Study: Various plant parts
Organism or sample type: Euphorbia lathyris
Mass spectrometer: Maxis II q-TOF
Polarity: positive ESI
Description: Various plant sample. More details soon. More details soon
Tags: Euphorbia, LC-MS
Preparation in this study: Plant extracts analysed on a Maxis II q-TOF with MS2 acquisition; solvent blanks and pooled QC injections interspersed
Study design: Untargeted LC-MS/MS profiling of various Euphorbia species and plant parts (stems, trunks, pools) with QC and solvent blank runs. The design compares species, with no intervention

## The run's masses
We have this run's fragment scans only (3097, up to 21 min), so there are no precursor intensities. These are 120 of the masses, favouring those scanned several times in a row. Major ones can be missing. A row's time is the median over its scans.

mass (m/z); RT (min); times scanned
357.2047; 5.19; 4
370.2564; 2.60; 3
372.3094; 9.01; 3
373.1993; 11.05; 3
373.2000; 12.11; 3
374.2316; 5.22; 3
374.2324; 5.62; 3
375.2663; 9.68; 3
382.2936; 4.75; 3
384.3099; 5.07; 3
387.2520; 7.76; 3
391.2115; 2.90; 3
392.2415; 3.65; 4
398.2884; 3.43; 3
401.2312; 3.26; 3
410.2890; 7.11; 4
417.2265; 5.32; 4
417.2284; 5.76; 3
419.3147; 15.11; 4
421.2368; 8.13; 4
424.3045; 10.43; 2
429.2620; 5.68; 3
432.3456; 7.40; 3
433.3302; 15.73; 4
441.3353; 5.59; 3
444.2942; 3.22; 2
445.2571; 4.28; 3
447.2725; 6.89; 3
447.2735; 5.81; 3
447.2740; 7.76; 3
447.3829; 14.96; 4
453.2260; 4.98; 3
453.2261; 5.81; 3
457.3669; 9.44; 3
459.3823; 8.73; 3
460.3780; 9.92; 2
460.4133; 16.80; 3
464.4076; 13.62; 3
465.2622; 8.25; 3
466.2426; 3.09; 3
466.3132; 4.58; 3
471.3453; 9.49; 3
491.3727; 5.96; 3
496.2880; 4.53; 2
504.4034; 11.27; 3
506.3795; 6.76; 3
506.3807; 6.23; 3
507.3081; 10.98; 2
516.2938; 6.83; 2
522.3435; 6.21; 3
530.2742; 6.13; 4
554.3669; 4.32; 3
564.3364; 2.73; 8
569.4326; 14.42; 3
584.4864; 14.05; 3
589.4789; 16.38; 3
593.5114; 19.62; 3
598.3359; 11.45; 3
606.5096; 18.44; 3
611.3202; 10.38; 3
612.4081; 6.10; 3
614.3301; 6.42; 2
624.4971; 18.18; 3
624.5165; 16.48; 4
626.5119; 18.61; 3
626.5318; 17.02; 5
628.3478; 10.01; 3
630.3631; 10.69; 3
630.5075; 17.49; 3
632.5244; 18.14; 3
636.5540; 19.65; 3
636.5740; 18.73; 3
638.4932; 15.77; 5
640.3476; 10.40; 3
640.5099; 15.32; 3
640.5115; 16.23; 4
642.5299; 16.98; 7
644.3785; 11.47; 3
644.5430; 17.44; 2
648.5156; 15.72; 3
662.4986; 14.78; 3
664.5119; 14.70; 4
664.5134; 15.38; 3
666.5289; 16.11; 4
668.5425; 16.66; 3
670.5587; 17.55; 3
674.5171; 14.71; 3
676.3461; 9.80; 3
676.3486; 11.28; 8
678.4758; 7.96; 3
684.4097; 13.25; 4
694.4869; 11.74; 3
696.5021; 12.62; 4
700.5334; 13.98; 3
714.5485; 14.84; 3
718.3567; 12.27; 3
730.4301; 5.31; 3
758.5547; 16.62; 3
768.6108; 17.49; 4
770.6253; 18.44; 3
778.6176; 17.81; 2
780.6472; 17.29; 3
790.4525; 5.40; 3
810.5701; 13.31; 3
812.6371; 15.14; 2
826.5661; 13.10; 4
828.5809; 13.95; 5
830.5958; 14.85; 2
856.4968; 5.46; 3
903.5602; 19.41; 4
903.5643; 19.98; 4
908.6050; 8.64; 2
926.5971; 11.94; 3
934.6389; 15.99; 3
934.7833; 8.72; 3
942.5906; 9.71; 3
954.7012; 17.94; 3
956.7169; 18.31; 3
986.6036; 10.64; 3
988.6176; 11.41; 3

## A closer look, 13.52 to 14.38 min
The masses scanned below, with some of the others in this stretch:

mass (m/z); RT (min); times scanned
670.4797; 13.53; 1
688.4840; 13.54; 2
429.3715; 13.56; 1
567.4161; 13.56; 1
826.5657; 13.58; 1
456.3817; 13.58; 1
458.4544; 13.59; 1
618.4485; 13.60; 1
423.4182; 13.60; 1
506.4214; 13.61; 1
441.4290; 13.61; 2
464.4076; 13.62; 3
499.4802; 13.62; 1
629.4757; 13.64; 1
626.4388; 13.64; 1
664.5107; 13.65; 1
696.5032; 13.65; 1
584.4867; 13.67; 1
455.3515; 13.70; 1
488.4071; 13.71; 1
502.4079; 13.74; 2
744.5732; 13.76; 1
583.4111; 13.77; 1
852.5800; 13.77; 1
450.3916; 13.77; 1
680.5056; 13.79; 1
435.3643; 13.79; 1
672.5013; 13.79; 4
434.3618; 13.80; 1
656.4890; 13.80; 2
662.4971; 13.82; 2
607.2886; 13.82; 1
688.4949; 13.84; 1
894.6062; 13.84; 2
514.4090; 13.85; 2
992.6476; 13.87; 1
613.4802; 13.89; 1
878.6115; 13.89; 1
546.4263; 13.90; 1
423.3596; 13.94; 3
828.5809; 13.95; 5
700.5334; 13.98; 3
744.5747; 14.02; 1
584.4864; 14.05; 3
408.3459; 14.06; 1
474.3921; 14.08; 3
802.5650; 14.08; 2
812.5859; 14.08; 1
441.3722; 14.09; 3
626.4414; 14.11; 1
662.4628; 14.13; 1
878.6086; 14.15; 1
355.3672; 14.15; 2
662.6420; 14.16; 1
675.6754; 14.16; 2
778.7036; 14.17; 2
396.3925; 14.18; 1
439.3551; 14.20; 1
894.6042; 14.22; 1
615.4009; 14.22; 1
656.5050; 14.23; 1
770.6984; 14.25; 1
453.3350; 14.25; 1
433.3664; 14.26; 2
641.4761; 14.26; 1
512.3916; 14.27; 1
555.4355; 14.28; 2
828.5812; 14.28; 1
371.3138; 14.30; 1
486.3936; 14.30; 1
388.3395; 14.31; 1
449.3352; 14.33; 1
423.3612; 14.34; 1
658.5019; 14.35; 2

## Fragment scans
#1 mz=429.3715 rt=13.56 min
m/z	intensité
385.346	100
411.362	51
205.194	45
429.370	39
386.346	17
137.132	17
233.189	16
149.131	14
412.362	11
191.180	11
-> Composition C29H49O2+; not identified further. Confidence 1.00.
Peaks: 137.132: C10H17+; 205.194: C15H25+; 233.189: C16H25O+; 385.346: C27H45O+; 411.362: C29H47O+; 429.370: precursor

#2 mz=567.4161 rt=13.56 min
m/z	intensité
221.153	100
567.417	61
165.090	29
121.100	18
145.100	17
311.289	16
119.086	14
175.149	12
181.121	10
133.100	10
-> Likely formula C40H54O2 ([M+H]+, ion C40H55O2+). Confidence 0.77. Class: Prenol lipids.
Peaks: 119.086: C9H11+; 145.100: C11H13+; 165.090: C10H13O2+; 181.121: C11H17O2+; 221.153: C14H21O2+; 567.417: precursor
Ranked candidates for C40H54O2 [M+H]+: Diatoxanthin, CC(C#CC1=C(C)CC(O)CC1(C)C)=CC=CC(C)=CC=CC=C(C)C=CC=C(C)C=CC1=C(C)CC(O)CC1(C)C (0.07); CC(C#CC1=C(C)CCCC1(C)C)=CC=CC(C)=CC=CC=C(C)C=CC=C(C)C=CC12OC(CC1(C)C)CC2(C)O (in silico) (0.03); other (0.90)

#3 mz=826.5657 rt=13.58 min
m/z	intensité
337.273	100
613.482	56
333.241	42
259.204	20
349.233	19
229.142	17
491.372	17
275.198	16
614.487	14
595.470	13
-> No formula scored well. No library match.

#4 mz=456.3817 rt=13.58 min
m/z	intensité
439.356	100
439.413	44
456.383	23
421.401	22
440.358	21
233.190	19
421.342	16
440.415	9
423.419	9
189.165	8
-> Tentative composition C30H50NO2+. Confidence 0.90.
Peaks: 421.342: C30H45O+; 439.356: C30H47O2+; 456.383: precursor

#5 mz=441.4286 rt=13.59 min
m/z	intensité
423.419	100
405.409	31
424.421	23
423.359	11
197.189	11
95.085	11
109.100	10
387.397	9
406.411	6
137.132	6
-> Likely formula C28H56O3 ([M+H]+, ion C28H57O3+). Confidence 0.91.
Peaks: 95.085: C7H11+; 109.100: C8H13+; 137.132: C10H17+; 197.189: C13H25O+; 387.397: C28H51+; 405.409: C28H53O+; 423.419: C28H55O2+

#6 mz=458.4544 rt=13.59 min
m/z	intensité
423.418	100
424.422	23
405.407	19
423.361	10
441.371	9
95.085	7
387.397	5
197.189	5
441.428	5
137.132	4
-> Elutes with scan 5, and the two masses fit one molecule, C28H56O3, as [M+H]+ there and [M+NH4]+ here. The ion is then C28H60NO3+.
Peaks: 95.085: C7H11+; 137.132: C10H17+; 197.189: C13H25O+; 387.397: C28H51+; 405.407: C28H53O+; 423.418: C28H55O2+; 441.428: C28H57O3+

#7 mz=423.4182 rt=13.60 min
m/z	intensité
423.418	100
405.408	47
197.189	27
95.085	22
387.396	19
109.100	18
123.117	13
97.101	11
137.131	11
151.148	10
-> Elutes with scan 5, and together they fit one molecule, C28H56O3, as [M+H]+ there and [M+H-H2O]+ here. So this ion is probably C28H55O2+.
Peaks: 95.085: C7H11+; 97.101: C7H13+; 109.100: C8H13+; 123.117: C9H15+; 137.131: C10H17+; 151.148: C11H19+; 197.189: C13H25O+; 387.396: C28H51+; 405.408: C28H53O+; 423.418: precursor

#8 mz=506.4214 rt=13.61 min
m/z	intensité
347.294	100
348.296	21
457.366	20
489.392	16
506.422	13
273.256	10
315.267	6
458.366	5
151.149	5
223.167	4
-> Neutral losses: NH3 to 489.392. Ranked ion formulas (unconfirmed): C31H56NO4+ 0.36; C28H60NO4S+ 0.26. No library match.

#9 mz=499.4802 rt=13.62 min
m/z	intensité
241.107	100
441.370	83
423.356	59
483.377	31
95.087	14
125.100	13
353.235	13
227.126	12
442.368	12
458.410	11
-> Composition C30H63N2O3+; not identified further. This ion alone may not settle the call. Much of the strong signal is not assigned to this ion.

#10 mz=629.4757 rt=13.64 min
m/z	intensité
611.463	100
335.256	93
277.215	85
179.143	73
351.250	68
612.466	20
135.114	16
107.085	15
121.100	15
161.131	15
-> Likely formula C39H64O6 ([M+H]+, ion C39H65O6+). Confidence 0.88.
Peaks: 107.085: C8H11+; 179.143: C12H19O+; 277.215: C18H29O2+; 335.256: C21H35O3+; 351.250: C21H35O4+; 611.463: C39H63O5+

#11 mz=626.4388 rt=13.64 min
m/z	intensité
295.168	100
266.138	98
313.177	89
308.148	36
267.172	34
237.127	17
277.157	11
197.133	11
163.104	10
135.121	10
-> No formula scored well. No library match.

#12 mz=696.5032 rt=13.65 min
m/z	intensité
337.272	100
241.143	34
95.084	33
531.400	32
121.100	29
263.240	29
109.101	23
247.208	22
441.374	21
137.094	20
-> By mass alone: 109.101 C8H13+, 95.084 C7H11+. No formula scored well. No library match.

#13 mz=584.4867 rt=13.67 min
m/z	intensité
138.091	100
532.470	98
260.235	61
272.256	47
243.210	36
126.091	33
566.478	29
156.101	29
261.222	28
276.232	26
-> Likely formula C34H65NO6 ([M+H]+, ion C34H66NO6+). Confidence 0.90.
Peaks: 126.091: C7H12NO+; 138.091: C8H12NO+; 156.101: C8H14NO2+; 243.210: C18H27+; 260.235: C18H30N+; 272.256: C16H34NO2+; 276.232: C18H30NO+; 566.478: C34H64NO5+

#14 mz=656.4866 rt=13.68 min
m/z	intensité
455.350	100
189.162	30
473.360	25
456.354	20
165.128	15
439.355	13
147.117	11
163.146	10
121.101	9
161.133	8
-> Likely formula C40H62O6 ([M+NH4]+, ion C40H66NO6+). Confidence 0.85.
Peaks: 147.117: C11H15+; 163.146: C12H19+; 189.162: C14H21+; 439.355: C30H47O2+; 455.350: C30H47O3+; 473.360: C30H49O4+

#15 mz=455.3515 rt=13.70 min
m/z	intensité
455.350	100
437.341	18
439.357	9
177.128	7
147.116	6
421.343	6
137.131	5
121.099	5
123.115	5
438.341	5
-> Likely formula C30H46O3 ([M+H]+, ion C30H47O3+). Confidence 0.77.
Peaks: 123.115: C9H15+; 147.116: C11H15+; 437.341: C30H45O2+; 455.350: precursor

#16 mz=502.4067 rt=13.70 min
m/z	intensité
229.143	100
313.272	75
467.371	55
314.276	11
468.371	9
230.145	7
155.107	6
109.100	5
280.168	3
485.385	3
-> Tentative composition C28H56NO6+.
Peaks: 109.100: C8H13+; 155.107: C9H15O2+; 229.143: C12H21O4+; 313.272: C19H37O3+; 467.371: C28H51O5+

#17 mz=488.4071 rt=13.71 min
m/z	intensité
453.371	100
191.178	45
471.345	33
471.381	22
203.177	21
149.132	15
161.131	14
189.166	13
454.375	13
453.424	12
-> Likely formula C31H50O3 ([M+NH4]+, ion C31H54NO3+). Confidence 0.95.
Peaks: 191.178: C14H23+; 203.177: C15H23+; 453.371: C31H49O2+; 471.381: C31H51O3+

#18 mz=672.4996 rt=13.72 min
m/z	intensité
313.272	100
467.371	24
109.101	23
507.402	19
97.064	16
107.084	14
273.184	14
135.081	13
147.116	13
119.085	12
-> Likely formula C37H66O9 ([M+NH4]+, ion C37H70NO9+). A better scan would help confirm this. Confidence 0.74.
Peaks: 97.064: C6H9O+; 107.084: C8H11+; 109.101: C8H13+; 119.085: C9H11+; 147.116: C11H15+; 273.184: C18H25O2+; 313.272: C19H37O3+; 467.371: C28H51O5+; 507.402: C31H55O5+

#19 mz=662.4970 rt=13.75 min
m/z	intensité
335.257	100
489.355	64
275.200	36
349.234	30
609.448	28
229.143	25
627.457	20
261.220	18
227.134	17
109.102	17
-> Tentative composition C39H68NO7+.
Peaks: 109.102: C8H13+; 229.143: C12H21O4+; 261.220: C18H29O+; 275.200: C18H27O2+; 335.257: C21H35O3+; 349.234: C21H33O4+; 489.355: C30H49O5+; 609.448: C39H61O5+; 627.457: C39H63O6+

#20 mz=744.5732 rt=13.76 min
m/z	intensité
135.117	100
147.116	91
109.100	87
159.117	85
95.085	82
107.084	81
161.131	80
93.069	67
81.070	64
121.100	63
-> Tentative composition C45H78NO7+. Confidence 0.67.
Peaks: 81.070: C6H9+; 93.069: C7H9+; 95.085: C7H11+; 107.084: C8H11+; 109.100: C8H13+; 147.116: C11H15+

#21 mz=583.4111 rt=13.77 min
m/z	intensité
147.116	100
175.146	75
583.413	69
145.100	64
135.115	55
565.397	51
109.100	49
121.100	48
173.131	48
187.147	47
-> Tentative composition C40H55O3+. Confidence 0.57.
Peaks: 109.100: C8H13+; 135.115: C10H15+; 145.100: C11H13+; 147.116: C11H15+; 173.131: C13H17+; 175.146: C13H19+; 187.147: C14H19+; 565.397: C40H53O2+; 583.413: precursor

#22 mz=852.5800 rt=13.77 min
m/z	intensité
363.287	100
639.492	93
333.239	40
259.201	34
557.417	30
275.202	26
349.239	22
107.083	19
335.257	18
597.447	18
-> No formula scored well. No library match.

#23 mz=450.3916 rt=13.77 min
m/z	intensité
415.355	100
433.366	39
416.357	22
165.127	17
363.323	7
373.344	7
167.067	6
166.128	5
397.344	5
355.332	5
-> Composition C28H52NO3+; not identified further. Confidence 1.00.
Peaks: 165.127: C11H17O+; 355.332: C26H43+; 363.323: C24H43O2+; 373.344: C26H45O+; 397.344: C28H45O+; 415.355: C28H47O2+; 433.366: C28H49O3+

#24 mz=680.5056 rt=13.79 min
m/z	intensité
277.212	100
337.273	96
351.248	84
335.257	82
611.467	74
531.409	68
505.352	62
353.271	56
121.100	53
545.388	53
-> No formula scored well. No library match.

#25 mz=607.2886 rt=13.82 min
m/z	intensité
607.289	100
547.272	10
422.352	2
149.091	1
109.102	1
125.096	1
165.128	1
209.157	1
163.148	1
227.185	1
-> By mass alone: 165.128 C11H17O+, 149.091 C5H13N2O3+, 125.096 C8H13O+. No formula scored well. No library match.

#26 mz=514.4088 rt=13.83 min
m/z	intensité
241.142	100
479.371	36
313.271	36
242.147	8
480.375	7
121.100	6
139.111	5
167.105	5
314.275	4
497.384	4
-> Tentative composition C29H56NO6+.
Peaks: 139.111: C9H15O+; 167.105: C10H15O2+; 241.142: C13H21O4+; 313.271: C19H37O3+; 479.371: C29H51O5+

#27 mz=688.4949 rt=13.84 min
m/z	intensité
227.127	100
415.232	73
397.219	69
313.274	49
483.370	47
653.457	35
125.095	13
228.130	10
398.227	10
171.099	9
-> Tentative composition C37H70NO10+.
Peaks: 125.095: C8H13O+; 227.127: C12H19O4+; 313.274: C19H37O3+; 415.232: C21H35O8+; 653.457: C37H65O9+

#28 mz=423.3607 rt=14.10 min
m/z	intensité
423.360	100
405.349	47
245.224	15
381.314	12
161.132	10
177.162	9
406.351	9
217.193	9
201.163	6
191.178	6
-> Composition C30H47O+; not identified further. Confidence 1.00.
Peaks: 177.162: C13H21+; 191.178: C14H23+; 201.163: C15H21+; 217.193: C16H25+; 245.224: C18H29+; 381.314: C27H41O+; 405.349: C30H45+; 423.360: precursor

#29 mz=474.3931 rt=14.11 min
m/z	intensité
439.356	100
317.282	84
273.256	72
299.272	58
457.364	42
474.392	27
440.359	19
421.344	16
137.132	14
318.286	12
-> Composition C30H52NO3+; not identified further. Confidence 1.00.
Peaks: 137.132: C10H17+; 273.256: C20H33+; 299.272: C22H35+; 317.282: C22H37O+; 421.344: C30H45O+; 439.356: C30H47O2+; 457.364: C30H49O3+; 474.392: precursor

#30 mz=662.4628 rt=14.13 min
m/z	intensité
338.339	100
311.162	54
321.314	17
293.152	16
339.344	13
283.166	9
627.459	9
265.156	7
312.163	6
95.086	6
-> Ranked ion formulas (unconfirmed): C35H68NO8S+ 0.26. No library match.

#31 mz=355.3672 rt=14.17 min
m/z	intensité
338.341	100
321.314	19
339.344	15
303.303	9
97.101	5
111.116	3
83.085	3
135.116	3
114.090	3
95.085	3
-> Tentative composition C22H47N2O+. Confidence 0.81.
Peaks: 97.101: C7H13+; 338.341: C22H44NO+

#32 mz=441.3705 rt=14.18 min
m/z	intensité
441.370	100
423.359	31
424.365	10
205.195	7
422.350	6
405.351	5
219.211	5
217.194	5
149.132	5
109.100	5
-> Composition C30H49O2+; not identified further. Confidence 1.00.
Peaks: 109.100: C8H13+; 205.195: C15H25+; 217.194: C16H25+; 219.211: C16H27+; 405.351: C30H45+; 422.350: C30H46O+•; 423.359: C30H47O+; 441.370: precursor

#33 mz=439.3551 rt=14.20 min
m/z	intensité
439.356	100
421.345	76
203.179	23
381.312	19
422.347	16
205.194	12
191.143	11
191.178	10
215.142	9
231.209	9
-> Composition C30H47O2+; not identified further. Confidence 1.00.
Peaks: 191.143: C13H19O+; 191.178: C14H23+; 203.179: C15H23+; 205.194: C15H25+; 215.142: C15H19O+; 231.209: C17H27+; 381.312: C27H41O+; 421.345: C30H45O+; 439.356: precursor

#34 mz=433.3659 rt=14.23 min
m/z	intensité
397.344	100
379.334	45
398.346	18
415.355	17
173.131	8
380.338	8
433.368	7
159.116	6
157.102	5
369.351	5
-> Likely formula C28H48O3 ([M+H]+, ion C28H49O3+). Confidence 0.92. Class: Steroids and steroid derivatives.
Peaks: 159.116: C12H15+; 173.131: C13H17+; 369.351: C27H45+; 379.334: C28H43+; 397.344: C28H45O+; 415.355: C28H47O2+; 433.368: precursor

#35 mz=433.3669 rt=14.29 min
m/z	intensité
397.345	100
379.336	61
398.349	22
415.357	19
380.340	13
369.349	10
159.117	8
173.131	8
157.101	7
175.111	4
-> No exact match. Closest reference: cholestan-6-oxo-3,5-diol (LMST01010126), CC(C)CCCC(C)C1CCC2C3CC(=O)C4(O)CC(O)CCC4(C)C3CCC12C ([M+H]+ 419.3520), shifted by +14.0157 (+CH2). (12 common, 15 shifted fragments) That gives C28H48O3 ([M+H]+). The formula is firmer than the structure.
Peaks: 159.117: C12H15+; 173.131: C13H17+; 175.111: C12H15O+; 369.349: C27H45+; 379.336: C28H43+; 397.345: C28H45O+; 415.357: C28H47O2+

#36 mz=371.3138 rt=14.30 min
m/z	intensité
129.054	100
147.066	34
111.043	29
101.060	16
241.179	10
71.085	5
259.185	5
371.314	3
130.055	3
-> Likely formula C22H42O4 ([M+H]+, ion C22H43O4+). Confidence 0.98.
Peaks: 71.085: C5H11+; 101.060: C5H9O2+; 111.043: C6H7O2+; 129.054: C6H9O3+; 241.179: C14H25O3+; 371.314: precursor

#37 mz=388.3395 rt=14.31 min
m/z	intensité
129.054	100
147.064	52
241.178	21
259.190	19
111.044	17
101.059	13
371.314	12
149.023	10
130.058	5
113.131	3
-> Appears at about the same time as scan 36, and together they fit one molecule, C22H42O4, as [M+H]+ there and [M+NH4]+ here. [M+NH4]+ of C22H42O4, probably Di(2-ethylhexyl) adipate, CCCCC(CC)COC(=O)CCCCC(=O)OCC(CC)CCCC. Confidence 0.82.
Peaks: 101.059: C5H9O2+; 111.044: C6H7O2+; 129.054: C6H9O3+; 147.064: C6H11O4+; 259.190: C14H27O4+ from *OC(=O)CCCCC(=O)OCC(CC)CCCC; 371.314: C22H43O4+
Ranked candidates for C22H42O4 [M+NH4]+: Di(2-ethylhexyl) adipate, CCCCC(CC)COC(=O)CCCCC(=O)OCC(CC)CCCC (0.82); Dioctyl adipate, CCCCCCCCOC(=O)CCCCC(=O)OCCCCCCCC (0.07); other (0.11)

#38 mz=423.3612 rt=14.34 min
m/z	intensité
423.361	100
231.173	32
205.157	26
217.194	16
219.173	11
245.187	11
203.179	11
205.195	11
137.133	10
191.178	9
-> Composition C30H47O+; not identified further. Confidence 0.94.
Peaks: 137.133: C10H17+; 191.178: C14H23+; 203.179: C15H23+; 205.157: C14H21O+; 217.194: C16H25+; 219.173: C15H23O+; 231.173: C16H23O+; 245.187: C17H25O+; 423.361: precursor

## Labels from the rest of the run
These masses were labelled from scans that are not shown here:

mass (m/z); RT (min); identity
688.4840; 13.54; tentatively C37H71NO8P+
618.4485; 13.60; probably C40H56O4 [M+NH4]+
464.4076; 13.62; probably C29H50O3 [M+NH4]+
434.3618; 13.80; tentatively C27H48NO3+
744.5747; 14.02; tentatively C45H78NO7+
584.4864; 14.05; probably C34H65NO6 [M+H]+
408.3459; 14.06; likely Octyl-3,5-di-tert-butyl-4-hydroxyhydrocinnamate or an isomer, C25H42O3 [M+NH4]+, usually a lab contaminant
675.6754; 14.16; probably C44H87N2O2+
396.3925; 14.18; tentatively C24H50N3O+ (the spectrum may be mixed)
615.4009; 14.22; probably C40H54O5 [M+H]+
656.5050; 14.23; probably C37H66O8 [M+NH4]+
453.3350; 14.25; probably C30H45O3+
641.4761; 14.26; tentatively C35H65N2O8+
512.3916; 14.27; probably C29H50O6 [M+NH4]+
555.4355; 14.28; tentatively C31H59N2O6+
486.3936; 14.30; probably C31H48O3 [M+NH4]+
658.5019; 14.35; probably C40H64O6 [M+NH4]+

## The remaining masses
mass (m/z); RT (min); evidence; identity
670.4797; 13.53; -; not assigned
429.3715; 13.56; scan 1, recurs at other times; C29H49O2+ (perhaps background, or a peak's tail)
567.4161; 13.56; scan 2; probably C40H54O2 [M+H]+
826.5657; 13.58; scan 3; not assigned
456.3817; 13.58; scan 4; tentatively C30H50NO2+
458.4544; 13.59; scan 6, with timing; probably [M+NH4]+ of the molecule that gives 441.4290 (C28H56O3)
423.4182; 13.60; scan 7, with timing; probably [M+H-H2O]+ of the molecule that gives 441.4290 (C28H56O3)
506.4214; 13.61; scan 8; not assigned
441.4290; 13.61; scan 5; probably C28H56O3 [M+H]+
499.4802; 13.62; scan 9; probably C30H63N2O3+ (the spectrum may be mixed)
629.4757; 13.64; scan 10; probably C39H64O6 [M+H]+
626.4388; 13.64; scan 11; not assigned
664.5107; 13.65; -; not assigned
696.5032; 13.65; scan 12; not assigned
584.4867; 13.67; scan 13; probably C34H65NO6 [M+H]+
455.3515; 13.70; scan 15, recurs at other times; probably C30H46O3 [M+H]+ (perhaps background, or a peak's tail)
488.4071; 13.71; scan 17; probably C31H50O3 [M+NH4]+
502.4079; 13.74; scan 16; tentatively C28H56NO6+
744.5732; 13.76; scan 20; tentatively C45H78NO7+
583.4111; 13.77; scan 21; tentatively C40H55O3+
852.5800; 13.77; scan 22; not assigned
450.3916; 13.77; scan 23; C28H52NO3+
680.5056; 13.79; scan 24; not assigned
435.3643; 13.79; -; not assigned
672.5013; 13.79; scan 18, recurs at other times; probably C37H66O9 [M+NH4]+ (perhaps background, or a peak's tail)
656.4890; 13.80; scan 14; probably C40H62O6 [M+NH4]+
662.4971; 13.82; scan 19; tentatively C39H68NO7+
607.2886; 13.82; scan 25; not assigned
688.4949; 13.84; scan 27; tentatively C37H70NO10+
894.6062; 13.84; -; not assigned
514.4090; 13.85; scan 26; tentatively C29H56NO6+
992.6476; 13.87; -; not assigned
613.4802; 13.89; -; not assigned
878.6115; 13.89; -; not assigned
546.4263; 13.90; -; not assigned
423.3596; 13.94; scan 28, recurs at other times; C30H47O+ (perhaps background, or a peak's tail)
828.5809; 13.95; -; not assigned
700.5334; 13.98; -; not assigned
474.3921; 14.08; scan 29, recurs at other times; C30H52NO3+ (perhaps background, or a peak's tail)
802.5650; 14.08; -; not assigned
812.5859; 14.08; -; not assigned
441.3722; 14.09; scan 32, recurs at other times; C30H49O2+ (perhaps background, or a peak's tail)
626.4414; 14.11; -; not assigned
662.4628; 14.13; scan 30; not assigned
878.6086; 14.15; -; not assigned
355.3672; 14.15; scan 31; tentatively C22H47N2O+
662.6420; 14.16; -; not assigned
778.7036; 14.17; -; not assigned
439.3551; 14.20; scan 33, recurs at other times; C30H47O2+ (perhaps background, or a peak's tail)
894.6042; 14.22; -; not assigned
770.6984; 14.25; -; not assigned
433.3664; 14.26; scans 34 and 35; probably C28H48O3 [M+H]+
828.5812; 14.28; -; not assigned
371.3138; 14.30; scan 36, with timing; probably [M+H]+ of the molecule that gives 388.3395 (likely Di(2-ethylhexyl) adipate), usually a lab contaminant
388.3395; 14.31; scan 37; likely Di(2-ethylhexyl) adipate, C22H42O4 [M+NH4]+, usually a lab contaminant
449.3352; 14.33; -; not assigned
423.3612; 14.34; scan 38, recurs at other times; C30H47O+ (perhaps background, or a peak's tail)

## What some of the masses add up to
- At 13.61 min, 3 masses probably come from one molecule, C28H56O3: 441.4290 [M+H]+, 458.4544 [M+NH4]+ and 423.4182 [M+H-H2O]+.
- At 14.31 min, 2 masses probably come from one molecule, likely Di(2-ethylhexyl) adipate (C22H42O4), usually a lab contaminant: 388.3395 [M+NH4]+ and 371.3138 [M+H]+.